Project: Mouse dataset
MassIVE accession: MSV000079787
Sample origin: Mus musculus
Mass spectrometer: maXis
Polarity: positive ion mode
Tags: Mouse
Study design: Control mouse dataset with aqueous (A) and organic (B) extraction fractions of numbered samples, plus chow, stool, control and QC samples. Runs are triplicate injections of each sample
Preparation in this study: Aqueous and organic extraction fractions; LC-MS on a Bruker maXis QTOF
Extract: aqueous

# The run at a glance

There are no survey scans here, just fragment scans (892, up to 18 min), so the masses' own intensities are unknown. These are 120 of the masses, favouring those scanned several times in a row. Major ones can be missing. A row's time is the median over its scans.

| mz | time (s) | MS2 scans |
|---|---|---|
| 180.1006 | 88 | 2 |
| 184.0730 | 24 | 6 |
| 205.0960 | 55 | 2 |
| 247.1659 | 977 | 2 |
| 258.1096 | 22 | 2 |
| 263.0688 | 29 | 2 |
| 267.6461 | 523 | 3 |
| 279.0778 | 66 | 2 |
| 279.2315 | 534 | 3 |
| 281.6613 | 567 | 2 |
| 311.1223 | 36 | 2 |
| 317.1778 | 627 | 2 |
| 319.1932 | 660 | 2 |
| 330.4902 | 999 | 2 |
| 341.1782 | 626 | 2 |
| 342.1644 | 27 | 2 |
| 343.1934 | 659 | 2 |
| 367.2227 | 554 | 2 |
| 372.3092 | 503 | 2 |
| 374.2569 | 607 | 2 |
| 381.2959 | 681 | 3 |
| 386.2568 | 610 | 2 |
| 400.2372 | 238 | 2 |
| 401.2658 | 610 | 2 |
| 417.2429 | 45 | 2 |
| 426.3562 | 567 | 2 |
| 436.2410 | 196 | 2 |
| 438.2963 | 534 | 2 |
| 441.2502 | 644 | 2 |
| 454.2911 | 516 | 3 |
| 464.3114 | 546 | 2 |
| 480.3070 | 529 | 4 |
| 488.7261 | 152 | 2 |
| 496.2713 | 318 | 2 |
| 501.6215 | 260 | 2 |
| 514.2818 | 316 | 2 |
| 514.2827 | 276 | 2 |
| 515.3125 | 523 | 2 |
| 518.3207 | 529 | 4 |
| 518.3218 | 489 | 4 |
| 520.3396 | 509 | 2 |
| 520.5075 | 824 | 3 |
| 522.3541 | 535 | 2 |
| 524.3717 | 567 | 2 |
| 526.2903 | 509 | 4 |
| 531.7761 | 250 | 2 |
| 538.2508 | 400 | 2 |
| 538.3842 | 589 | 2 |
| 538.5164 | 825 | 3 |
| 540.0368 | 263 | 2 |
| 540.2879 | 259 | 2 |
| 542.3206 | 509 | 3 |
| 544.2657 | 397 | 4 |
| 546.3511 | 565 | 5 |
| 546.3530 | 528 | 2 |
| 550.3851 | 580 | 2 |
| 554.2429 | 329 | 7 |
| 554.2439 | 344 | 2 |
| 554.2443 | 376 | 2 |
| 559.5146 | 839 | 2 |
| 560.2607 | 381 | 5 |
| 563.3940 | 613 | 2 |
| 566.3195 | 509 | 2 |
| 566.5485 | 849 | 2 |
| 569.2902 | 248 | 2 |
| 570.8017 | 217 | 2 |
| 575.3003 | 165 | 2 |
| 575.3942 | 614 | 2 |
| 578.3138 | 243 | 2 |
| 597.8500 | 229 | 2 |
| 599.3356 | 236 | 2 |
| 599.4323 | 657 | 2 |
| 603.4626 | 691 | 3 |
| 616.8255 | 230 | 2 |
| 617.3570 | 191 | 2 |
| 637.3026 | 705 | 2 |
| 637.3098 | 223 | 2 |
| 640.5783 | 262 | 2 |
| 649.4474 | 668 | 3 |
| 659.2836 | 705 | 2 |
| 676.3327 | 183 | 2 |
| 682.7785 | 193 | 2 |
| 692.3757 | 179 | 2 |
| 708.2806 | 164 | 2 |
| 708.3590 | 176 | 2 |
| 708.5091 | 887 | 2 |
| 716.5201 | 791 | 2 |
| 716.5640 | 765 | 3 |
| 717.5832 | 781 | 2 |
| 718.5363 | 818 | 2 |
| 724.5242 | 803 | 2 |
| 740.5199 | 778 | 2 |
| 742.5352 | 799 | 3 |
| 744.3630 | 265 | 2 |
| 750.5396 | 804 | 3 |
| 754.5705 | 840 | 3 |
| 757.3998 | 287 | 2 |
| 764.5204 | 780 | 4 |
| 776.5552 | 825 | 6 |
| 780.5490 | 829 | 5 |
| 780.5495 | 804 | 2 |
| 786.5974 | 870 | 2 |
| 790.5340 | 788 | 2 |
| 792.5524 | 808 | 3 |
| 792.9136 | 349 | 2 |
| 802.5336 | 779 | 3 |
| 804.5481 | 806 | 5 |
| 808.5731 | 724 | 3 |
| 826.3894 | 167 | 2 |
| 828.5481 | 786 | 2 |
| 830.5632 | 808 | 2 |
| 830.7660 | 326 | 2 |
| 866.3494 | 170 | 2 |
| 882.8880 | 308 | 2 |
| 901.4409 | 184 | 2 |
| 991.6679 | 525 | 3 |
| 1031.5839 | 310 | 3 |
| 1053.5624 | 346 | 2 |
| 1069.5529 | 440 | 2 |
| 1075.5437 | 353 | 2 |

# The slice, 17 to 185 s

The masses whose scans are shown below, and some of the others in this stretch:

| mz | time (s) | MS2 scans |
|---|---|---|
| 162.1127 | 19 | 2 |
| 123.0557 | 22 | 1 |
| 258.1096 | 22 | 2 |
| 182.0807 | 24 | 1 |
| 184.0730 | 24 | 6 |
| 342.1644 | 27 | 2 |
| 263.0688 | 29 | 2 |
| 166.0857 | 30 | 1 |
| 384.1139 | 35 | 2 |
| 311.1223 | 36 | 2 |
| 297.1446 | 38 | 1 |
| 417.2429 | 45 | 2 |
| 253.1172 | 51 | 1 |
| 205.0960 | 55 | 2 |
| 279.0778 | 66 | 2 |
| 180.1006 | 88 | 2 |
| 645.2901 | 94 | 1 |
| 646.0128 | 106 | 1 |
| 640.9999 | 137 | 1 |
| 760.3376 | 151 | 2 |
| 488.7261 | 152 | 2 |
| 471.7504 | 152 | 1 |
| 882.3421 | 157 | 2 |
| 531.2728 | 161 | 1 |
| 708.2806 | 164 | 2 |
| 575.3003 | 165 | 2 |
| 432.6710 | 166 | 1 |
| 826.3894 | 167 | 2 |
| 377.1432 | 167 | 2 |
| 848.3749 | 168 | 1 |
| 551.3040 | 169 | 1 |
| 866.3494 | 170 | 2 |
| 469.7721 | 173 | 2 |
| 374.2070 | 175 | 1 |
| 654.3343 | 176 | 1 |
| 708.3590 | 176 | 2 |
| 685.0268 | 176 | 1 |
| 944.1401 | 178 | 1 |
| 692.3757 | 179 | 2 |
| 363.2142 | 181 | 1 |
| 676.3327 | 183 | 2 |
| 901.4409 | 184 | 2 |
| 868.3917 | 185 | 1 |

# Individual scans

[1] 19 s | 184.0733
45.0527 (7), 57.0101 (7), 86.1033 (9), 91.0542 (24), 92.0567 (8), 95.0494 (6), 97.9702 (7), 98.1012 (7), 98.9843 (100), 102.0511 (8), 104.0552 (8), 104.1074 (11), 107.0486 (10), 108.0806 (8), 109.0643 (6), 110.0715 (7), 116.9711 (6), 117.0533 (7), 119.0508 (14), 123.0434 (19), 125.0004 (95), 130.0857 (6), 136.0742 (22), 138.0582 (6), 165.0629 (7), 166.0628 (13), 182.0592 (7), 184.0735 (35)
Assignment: Composition C5H15NO4P+; not identified further. May be an in-source fragment. (p = 0.99).
Peaks:
98.9843 H4O4P+ (loss of C5H11N)
104.1074 C5H14NO+ (loss of HPO3)
125.0004 C2H6O4P+ (loss of C3H9N)
166.0628 C5H13NO3P+ (loss of H2O)
184.0735 C5H15NO4P+ (precursor)

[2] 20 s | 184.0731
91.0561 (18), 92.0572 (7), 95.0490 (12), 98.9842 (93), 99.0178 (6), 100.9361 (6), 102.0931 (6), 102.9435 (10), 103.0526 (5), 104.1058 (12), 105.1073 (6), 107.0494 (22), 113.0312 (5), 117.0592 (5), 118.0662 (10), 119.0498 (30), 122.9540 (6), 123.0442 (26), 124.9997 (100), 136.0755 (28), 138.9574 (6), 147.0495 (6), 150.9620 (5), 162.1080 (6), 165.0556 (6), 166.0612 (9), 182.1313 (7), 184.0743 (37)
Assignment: Composition C5H15NO4P+; not identified further. May be an in-source fragment. (p = 0.99).
Peaks:
98.9842 H4O4P+ (loss of C5H11N)
104.1058 C5H14NO+ (loss of HPO3)
124.9997 C2H6O4P+ (loss of C3H9N)
184.0743 C5H15NO4P+ (precursor)

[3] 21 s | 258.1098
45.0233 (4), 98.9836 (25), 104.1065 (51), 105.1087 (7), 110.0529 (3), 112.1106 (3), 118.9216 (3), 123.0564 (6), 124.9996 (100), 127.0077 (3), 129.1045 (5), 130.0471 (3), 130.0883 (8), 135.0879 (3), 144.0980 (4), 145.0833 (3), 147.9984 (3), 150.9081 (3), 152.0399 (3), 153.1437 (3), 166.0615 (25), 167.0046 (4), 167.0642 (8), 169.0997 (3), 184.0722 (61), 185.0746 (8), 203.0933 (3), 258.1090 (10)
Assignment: Composition C8H21NO6P+; not identified further. (p = 1.00). Likely class: Glycerophospholipids.
Peaks:
98.9836 H4O4P+ (loss of C8H17NO2)
104.1065 C5H14NO+ (loss of C3H7O5P)
124.9996 C2H6O4P+ (loss of C6H15NO2)
166.0615 C5H13NO3P+ (loss of C3H8O3)
184.0722 C5H15NO4P+ (loss of C3H6O2)
258.1090 C8H21NO6P+ (precursor)

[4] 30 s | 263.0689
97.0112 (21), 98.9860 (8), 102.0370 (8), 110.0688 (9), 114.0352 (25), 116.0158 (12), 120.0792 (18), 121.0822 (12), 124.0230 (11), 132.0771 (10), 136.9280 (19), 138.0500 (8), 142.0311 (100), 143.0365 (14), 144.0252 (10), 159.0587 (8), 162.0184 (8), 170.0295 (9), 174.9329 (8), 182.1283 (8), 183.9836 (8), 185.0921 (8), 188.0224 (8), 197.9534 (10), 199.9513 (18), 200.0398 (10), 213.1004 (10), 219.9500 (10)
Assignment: Ion formula probably C9H15N2O5S+. (p = 0.52).
Peaks:
97.0112 C5H5S+ (loss of C4H10N2O5)
102.0370 C4H8NS+ (loss of C5H7NO5)
116.0158 C4H6NOS+ (loss of C5H9NO4)
124.0230 C2H6NO5+ (loss of C7H9NS)
142.0311 C6H8NOS+ (loss of C3H7NO4)
159.0587 C6H11N2OS+ (loss of C3H4O4)
185.0921 C8H13N2O3+ (loss of CH2O2S)

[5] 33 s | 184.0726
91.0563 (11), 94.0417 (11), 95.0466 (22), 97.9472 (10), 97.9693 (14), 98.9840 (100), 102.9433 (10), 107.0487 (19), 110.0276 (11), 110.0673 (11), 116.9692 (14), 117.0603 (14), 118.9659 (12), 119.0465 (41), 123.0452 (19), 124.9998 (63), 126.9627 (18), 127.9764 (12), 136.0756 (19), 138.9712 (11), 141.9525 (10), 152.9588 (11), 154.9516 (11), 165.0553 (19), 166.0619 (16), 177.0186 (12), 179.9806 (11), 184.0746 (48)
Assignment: Ion formula probably C5H15NO4P+.

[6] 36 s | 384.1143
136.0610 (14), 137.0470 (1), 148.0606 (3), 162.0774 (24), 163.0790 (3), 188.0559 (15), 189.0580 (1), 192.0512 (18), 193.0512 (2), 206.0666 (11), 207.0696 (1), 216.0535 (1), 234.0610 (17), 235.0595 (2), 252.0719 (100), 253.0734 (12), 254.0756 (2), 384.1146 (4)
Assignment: Level 2: S-N6-succinyladenosine | C14H17N5O8 | [M+H]+ | O=C(O)CC(Nc1ncnc2c1ncn2C1OC(CO)C(O)C1O)C(=O)O A positional isomer or stereoisomer could give the same spectrum. Compound class: Purine nucleosides.
Peaks:
162.0774 C7H8N5+
192.0512 C7H6N5O2+ (loss of C7H12O6)
206.0666 C8H8N5O2+ (loss of C6H10O6)
252.0719 C9H10N5O4+ (loss of C5H8O4)
384.1146 C14H18N5O8+ (precursor)

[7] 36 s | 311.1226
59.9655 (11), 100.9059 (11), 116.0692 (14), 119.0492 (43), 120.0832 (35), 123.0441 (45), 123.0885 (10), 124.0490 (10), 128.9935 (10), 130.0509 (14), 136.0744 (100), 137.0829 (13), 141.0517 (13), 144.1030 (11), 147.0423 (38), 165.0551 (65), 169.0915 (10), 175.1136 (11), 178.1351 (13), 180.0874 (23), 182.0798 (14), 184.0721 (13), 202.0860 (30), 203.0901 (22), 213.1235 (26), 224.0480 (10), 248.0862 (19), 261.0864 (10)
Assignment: Likely Glutamyltyrosine, NC(CCC(=O)NC(Cc1ccc(O)cc1)C(=O)O)C(=O)O or a close isomer (C14H18N2O6, [M+H]+). (p = 0.76). Likely class: Carboxylic acids and derivatives.
Peaks:
119.0492 C8H7O+ (loss of C6H12N2O5)
123.0441 C7H7O2+ (loss of C7H12N2O4)
128.9935 C3HN2O4+ (loss of C11H18O2)
136.0744 C8H10NO+ (loss of C6H9NO5)
137.0829 C8H11NO+•
165.0551 C9H9O3+ (loss of C5H10N2O3)
178.1351 C12H18O+•
182.0798 C9H12NO3+ (loss of C5H7NO3)
202.0860 C12H12NO2+ (loss of C2H7NO4)
203.0901 C9H15O5+ (loss of C5H4N2O)
213.1235 C10H17N2O3+ (loss of C4H2O3)
261.0864 C13H13N2O4+
Structure candidates for C14H18N2O6 [M+H]+, most likely first:
Glutamyltyrosine, NC(CCC(=O)NC(Cc1ccc(O)cc1)C(=O)O)C(=O)O 0.47
tyrosylglutamic acid, NC(Cc1ccc(O)cc1)C(=O)NC(CCC(=O)O)C(=O)O 0.04
alpha-Glutamyl-Tyrosine, NC(CCC(=O)O)C(=O)NC(Cc1ccc(O)cc1)C(=O)O 0.04
other 0.45

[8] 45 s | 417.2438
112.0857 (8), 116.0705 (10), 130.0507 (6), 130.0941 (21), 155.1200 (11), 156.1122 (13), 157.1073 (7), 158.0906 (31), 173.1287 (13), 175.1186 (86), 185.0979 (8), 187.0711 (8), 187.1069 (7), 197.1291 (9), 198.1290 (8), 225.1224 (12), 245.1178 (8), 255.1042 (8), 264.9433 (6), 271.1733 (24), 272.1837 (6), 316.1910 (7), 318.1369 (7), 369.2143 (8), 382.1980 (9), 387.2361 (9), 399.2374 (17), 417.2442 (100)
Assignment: Ion formula probably C17H33N6O6+. (p = 0.59).
Peaks:
112.0857 C5H10N3+
116.0705 C5H10NO2+
156.1122 C7H14N3O+
157.1073 C6H13N4O+
173.1287 C8H17N2O2+
175.1186 C6H15N4O2+
187.1069 C8H15N2O3+
225.1224 C11H17N2O3+ (loss of C6H16N4O3)
271.1733 C7H23N6O5+ (loss of C10H10O)
387.2361 C16H31N6O5+ (loss of CH2O)
417.2442 C17H33N6O6+ (precursor)
Structure candidates for C17H32N6O6 [M+H]+, most likely first:
CC(C)CC(NC(=O)CCC(N)C(=O)O)C(=O)NC(CCCN=C(N)N)C(=O)O 0.16
glutamylisoleucylarginine, CCC(C)C(NC(=O)C(N)CCC(=O)O)C(=O)NC(CCCN=C(N)N)C(=O)O 0.14
glutamylleucylarginine, CC(C)CC(NC(=O)C(N)CCC(=O)O)C(=O)NC(CCCN=C(N)N)C(=O)O 0.04
leucylglutamylarginine, CC(C)CC(N)C(=O)NC(CCC(=O)O)C(=O)NC(CCCN=C(N)N)C(=O)O 0.03
other 0.63

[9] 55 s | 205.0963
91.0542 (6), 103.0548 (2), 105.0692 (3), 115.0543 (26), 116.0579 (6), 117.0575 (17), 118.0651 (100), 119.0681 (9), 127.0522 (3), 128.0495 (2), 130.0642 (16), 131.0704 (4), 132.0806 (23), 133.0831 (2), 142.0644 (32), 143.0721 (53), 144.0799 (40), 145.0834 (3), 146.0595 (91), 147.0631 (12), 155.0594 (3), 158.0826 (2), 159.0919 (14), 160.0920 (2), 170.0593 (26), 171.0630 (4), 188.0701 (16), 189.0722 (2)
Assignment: [M+H]+ of Tryptophan (C11H12N2O2); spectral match. c1ccc2c(CC(N)C(=O)O)c[nH]c2c1. Compound class: Indoles and derivatives.
Peaks:
91.0542 C7H7+ (loss of C4H6N2O2)
115.0543 C9H7+ (loss of C2H6N2O2)
117.0575 C8H7N+•
118.0651 C8H8N+ (loss of C3H5NO2)
130.0642 C9H8N+ indolylmethyl (quinolinium)
132.0806 C9H10N+ (loss of C2H3NO2)
142.0644 C10H8N+ (loss of CH5NO2)
143.0721 C10H9N+•
144.0799 C10H10N+ (loss of CH3NO2)
146.0595 C9H8NO+ (loss of C2H5NO)
159.0919 C10H11N2+ tryptophan immonium
170.0593 C11H8NO+ (loss of H2O + NH3)
188.0701 C11H10NO2+ (loss of NH3)

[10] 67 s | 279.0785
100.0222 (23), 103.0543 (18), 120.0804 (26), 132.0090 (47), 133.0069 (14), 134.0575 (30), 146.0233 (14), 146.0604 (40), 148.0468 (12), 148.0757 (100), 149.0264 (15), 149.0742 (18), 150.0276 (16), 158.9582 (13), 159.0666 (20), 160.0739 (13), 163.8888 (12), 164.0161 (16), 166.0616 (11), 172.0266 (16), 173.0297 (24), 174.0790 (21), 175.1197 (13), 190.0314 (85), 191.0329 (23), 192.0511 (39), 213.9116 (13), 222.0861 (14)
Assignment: Tentatively O=C(O)C1CSC(Cc2c[nH]c3ccc(O)cc23)N1 (C13H14N2O3S, [M+H]+). (p = 0.54).
Peaks:
100.0222 C4H6NS+ (loss of C9H9NO3)
103.0543 C8H7+ (loss of C5H8N2O3S)
120.0804 C8H10N+ (loss of C5H5NO3S)
133.0069 C3H5N2O2S+ (loss of C10H10O)
146.0604 C9H8NO+ (loss of C4H7NO2S)
148.0757 C9H10NO+ (loss of C4H5NO2S)
149.0264 C5H9O3S+ (loss of C8H6N2)
159.0666 C10H9NO+•
164.0161 C8H6NOS+ (loss of C5H9NO2)
166.0616 C9H10O3+•
173.0297 C10H7NS+•
174.0790 C10H10N2O+•
190.0314 C10H8NOS+ (loss of C3H7NO2)
192.0511 C9H8N2O3+•
Structure candidates for C13H14N2O3S [M+H]+, most likely first:
O=C(O)C1CSC(Cc2c[nH]c3ccc(O)cc23)N1 0.54
other 0.46

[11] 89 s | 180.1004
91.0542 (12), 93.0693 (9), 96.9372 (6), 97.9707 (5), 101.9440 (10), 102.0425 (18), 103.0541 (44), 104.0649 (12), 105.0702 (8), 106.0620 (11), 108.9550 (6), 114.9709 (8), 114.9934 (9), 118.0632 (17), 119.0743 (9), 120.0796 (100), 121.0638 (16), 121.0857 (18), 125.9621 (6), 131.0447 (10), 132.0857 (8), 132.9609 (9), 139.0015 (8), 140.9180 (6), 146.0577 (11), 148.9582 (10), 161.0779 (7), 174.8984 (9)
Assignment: Composition C10H14NO2+; not identified further. (p = 0.94).
Peaks:
91.0542 C7H7+ (loss of C3H7NO2)
93.0693 C7H9+ (loss of C3H5NO2)
103.0541 C8H7+ (loss of C2H7NO2)
105.0702 C8H9+ (loss of C2H5NO2)
120.0796 C8H10N+ (loss of C2H4O2)
121.0638 C8H9O+ (loss of C2H5NO)
Structure candidates for C10H13NO2 [M+H]+, most likely first:
Methyl l-phenylalaninate, COC(=O)C(N)Cc1ccccc1 0.28
other 0.72

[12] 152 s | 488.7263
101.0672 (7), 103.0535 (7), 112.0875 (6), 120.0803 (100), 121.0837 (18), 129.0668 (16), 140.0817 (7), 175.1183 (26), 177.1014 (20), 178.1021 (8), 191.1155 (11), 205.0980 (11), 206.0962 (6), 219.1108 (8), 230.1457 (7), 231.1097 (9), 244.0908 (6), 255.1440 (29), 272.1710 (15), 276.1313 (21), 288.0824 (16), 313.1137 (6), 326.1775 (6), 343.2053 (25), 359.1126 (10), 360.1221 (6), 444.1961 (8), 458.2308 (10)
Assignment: Fragments with one fitting formula: 120.0803 C8H10N+, 103.0535 C8H7+. Possible markers: 120.0803 (phenylalanine immonium).

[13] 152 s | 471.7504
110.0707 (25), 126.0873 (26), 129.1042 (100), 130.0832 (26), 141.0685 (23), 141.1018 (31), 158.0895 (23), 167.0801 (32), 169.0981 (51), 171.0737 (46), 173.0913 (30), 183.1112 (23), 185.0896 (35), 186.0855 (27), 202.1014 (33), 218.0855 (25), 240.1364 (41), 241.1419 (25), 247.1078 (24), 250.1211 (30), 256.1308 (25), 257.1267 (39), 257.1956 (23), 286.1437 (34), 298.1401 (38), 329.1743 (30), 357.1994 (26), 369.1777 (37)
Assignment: Fragments with one fitting formula: 173.0913 C7H13N2O3+, 110.0707 C5H8N3+. Possible markers: 110.0707 (histidine immonium).

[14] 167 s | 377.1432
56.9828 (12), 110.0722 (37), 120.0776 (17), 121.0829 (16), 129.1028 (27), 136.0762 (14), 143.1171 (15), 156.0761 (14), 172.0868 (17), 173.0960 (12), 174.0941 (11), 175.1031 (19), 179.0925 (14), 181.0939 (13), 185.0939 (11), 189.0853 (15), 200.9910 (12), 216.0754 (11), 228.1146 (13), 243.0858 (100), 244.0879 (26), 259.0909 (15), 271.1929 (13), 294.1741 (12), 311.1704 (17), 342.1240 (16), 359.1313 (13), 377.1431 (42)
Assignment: Tentatively Riboflavin, Cc1cc2nc3c(=O)[nH]c(=O)nc-3n(CC(O)C(O)C(O)CO)c2cc1C (C17H20N4O6, [M+H]+). (p = 0.58). Likely class: Pteridines and derivatives.
Peaks:
129.1028 C6H13N2O+
136.0762 C8H10NO+
143.1171 C7H15N2O+
156.0761 C6H10N3O2+
172.0868 C10H10N3+
173.0960 C12H13O+
179.0925 C8H11N4O+ (loss of C9H10O5)
185.0939 C11H11N3+•
189.0853 C7H13N2O4+ (loss of C10H8N2O2)
216.0754 C11H10N3O2+ (loss of C6H11NO4)
228.1146 C15H16O2+•
259.0909 C10H15N2O6+ (loss of C7H6N2)
377.1431 C17H21N4O6+ (precursor)
Structure candidates for C17H20N4O6 [M+H]+, most likely first:
Riboflavin, Cc1cc2nc3c(=O)[nH]c(=O)nc-3n(CC(O)C(O)C(O)CO)c2cc1C 0.58
Cc1ccc2c(nc3c(=O)[nH]c(=O)nc-3n2CC(O)C(O)C(O)CO)c1C 0.10
other 0.32

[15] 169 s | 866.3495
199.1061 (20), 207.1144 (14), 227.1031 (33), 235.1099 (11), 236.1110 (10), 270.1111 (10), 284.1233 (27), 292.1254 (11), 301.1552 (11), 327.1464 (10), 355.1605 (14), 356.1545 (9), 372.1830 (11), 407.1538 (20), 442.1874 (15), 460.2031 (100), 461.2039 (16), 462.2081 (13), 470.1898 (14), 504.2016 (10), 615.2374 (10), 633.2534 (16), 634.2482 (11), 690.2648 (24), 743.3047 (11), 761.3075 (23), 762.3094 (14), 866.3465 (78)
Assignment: Ion formula probably C36H52N9O16+. (p = 0.65).
Peaks:
270.1111 C16H16NO3+
690.2648 C25H40N9O14+ (loss of C11H12O2)
743.3047 C31H47N6O15+ (loss of C5H5N3O)
761.3075 C33H45N8O13+ (loss of C3H7NO3)
762.3094 C30H48N7O16+ (loss of C6H4N2)
866.3465 C36H52N9O16+ (precursor)

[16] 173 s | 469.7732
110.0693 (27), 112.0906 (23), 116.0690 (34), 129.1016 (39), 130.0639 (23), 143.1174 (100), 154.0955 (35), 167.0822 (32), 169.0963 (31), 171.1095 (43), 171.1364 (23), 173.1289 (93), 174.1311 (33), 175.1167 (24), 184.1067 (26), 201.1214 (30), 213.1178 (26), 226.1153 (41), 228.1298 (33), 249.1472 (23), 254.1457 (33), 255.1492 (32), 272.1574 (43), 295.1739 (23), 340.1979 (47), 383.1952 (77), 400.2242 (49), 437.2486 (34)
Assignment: Fragments with one fitting formula: 130.0639 C9H8N+. Possible markers: 130.0639 (indole methylene).

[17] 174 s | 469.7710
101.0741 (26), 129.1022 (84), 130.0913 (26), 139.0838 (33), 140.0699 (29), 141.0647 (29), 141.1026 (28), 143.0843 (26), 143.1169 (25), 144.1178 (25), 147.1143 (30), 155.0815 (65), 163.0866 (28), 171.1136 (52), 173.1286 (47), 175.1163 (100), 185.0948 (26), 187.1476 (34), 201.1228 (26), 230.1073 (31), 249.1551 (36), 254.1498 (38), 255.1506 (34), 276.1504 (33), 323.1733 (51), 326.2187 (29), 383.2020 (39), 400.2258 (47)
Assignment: Fragments with one fitting formula: 143.0843 C11H11+, 141.1026 C7H13N2O+, 141.0647 C6H9N2O2+, 129.1022 C6H13N2O+.

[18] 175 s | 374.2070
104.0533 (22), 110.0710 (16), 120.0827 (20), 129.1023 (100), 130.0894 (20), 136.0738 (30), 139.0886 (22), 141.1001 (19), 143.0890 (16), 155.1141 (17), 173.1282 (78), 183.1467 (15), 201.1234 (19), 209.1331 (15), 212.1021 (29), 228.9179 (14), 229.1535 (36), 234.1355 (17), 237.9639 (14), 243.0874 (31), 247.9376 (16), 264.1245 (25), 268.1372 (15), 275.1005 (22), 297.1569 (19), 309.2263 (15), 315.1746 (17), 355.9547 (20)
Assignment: Fragments with one fitting formula: 129.1023 C6H13N2O+.

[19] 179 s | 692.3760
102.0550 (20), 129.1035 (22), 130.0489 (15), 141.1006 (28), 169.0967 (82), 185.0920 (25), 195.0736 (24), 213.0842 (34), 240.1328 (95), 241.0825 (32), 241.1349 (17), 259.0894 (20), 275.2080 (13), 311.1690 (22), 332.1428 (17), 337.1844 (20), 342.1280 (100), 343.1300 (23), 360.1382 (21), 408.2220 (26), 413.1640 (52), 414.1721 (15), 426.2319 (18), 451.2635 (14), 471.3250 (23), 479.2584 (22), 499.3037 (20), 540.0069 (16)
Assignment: Fragments with one fitting formula: 130.0489 C5H8NO3+, 102.0550 C4H8NO2+.

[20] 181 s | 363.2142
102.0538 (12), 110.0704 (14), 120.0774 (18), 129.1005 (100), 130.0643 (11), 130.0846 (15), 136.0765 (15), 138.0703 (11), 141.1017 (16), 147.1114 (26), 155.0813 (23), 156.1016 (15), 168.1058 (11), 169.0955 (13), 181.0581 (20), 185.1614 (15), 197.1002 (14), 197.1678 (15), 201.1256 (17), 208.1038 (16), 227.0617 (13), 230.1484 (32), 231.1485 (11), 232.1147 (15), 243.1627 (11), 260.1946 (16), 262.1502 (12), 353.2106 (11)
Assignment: Fragments with one fitting formula: 147.1114 C6H15N2O2+, 130.0643 C9H8N+, 110.0704 C5H8N3+, 102.0538 C4H8NO2+.

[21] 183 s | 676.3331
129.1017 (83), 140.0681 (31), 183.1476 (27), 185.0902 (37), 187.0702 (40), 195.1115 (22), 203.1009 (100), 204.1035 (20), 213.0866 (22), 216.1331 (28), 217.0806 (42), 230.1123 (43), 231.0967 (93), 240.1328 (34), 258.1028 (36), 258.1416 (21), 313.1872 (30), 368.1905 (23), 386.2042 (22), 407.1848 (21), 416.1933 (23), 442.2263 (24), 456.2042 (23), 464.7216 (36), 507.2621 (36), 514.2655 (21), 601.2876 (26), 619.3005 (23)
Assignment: No confident match or formula.

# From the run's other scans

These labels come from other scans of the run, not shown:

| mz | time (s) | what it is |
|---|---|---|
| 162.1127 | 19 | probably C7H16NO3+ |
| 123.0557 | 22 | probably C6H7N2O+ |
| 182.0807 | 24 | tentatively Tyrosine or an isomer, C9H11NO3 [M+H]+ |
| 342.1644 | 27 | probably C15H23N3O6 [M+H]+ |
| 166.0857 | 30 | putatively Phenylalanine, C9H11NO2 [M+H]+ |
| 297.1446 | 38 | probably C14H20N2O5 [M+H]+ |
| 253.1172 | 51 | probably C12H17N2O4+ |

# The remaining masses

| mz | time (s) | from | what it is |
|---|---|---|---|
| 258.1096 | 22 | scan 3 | C8H21NO6P+ |
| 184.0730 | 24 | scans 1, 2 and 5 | C5H15NO4P+ |
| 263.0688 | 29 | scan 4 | tentatively C9H15N2O5S+ |
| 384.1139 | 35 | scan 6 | putatively S-N6-succinyladenosine, C14H17N5O8 [M+H]+ |
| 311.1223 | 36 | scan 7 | likely Glutamyltyrosine or an isomer, C14H18N2O6 [M+H]+ |
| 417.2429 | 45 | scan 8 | tentatively C17H33N6O6+ |
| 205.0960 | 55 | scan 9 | putatively Tryptophan, C11H12N2O2 [M+H]+ |
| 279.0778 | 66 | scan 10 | tentatively O=C(O)C1CSC(Cc2c[nH]c3ccc(O)cc23)N1, C13H14N2O3S [M+H]+ |
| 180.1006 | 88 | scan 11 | C10H14NO2+ |
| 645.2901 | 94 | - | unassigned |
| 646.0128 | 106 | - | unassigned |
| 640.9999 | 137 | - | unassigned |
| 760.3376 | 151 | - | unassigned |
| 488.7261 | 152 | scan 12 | unassigned |
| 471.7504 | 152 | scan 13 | unassigned |
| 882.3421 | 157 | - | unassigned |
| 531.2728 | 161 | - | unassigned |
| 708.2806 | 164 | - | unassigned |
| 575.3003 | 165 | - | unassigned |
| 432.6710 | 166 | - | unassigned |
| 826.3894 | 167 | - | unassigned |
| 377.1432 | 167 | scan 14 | tentatively Riboflavin, C17H20N4O6 [M+H]+ |
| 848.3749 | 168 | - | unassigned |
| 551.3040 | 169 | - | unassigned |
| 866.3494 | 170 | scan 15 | tentatively C36H52N9O16+ |
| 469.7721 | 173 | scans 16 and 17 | unassigned |
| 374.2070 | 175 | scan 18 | unassigned |
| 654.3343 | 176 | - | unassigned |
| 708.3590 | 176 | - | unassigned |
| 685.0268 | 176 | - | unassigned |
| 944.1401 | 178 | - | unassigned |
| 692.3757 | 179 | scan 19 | unassigned |
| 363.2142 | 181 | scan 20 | unassigned |
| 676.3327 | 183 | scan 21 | unassigned |
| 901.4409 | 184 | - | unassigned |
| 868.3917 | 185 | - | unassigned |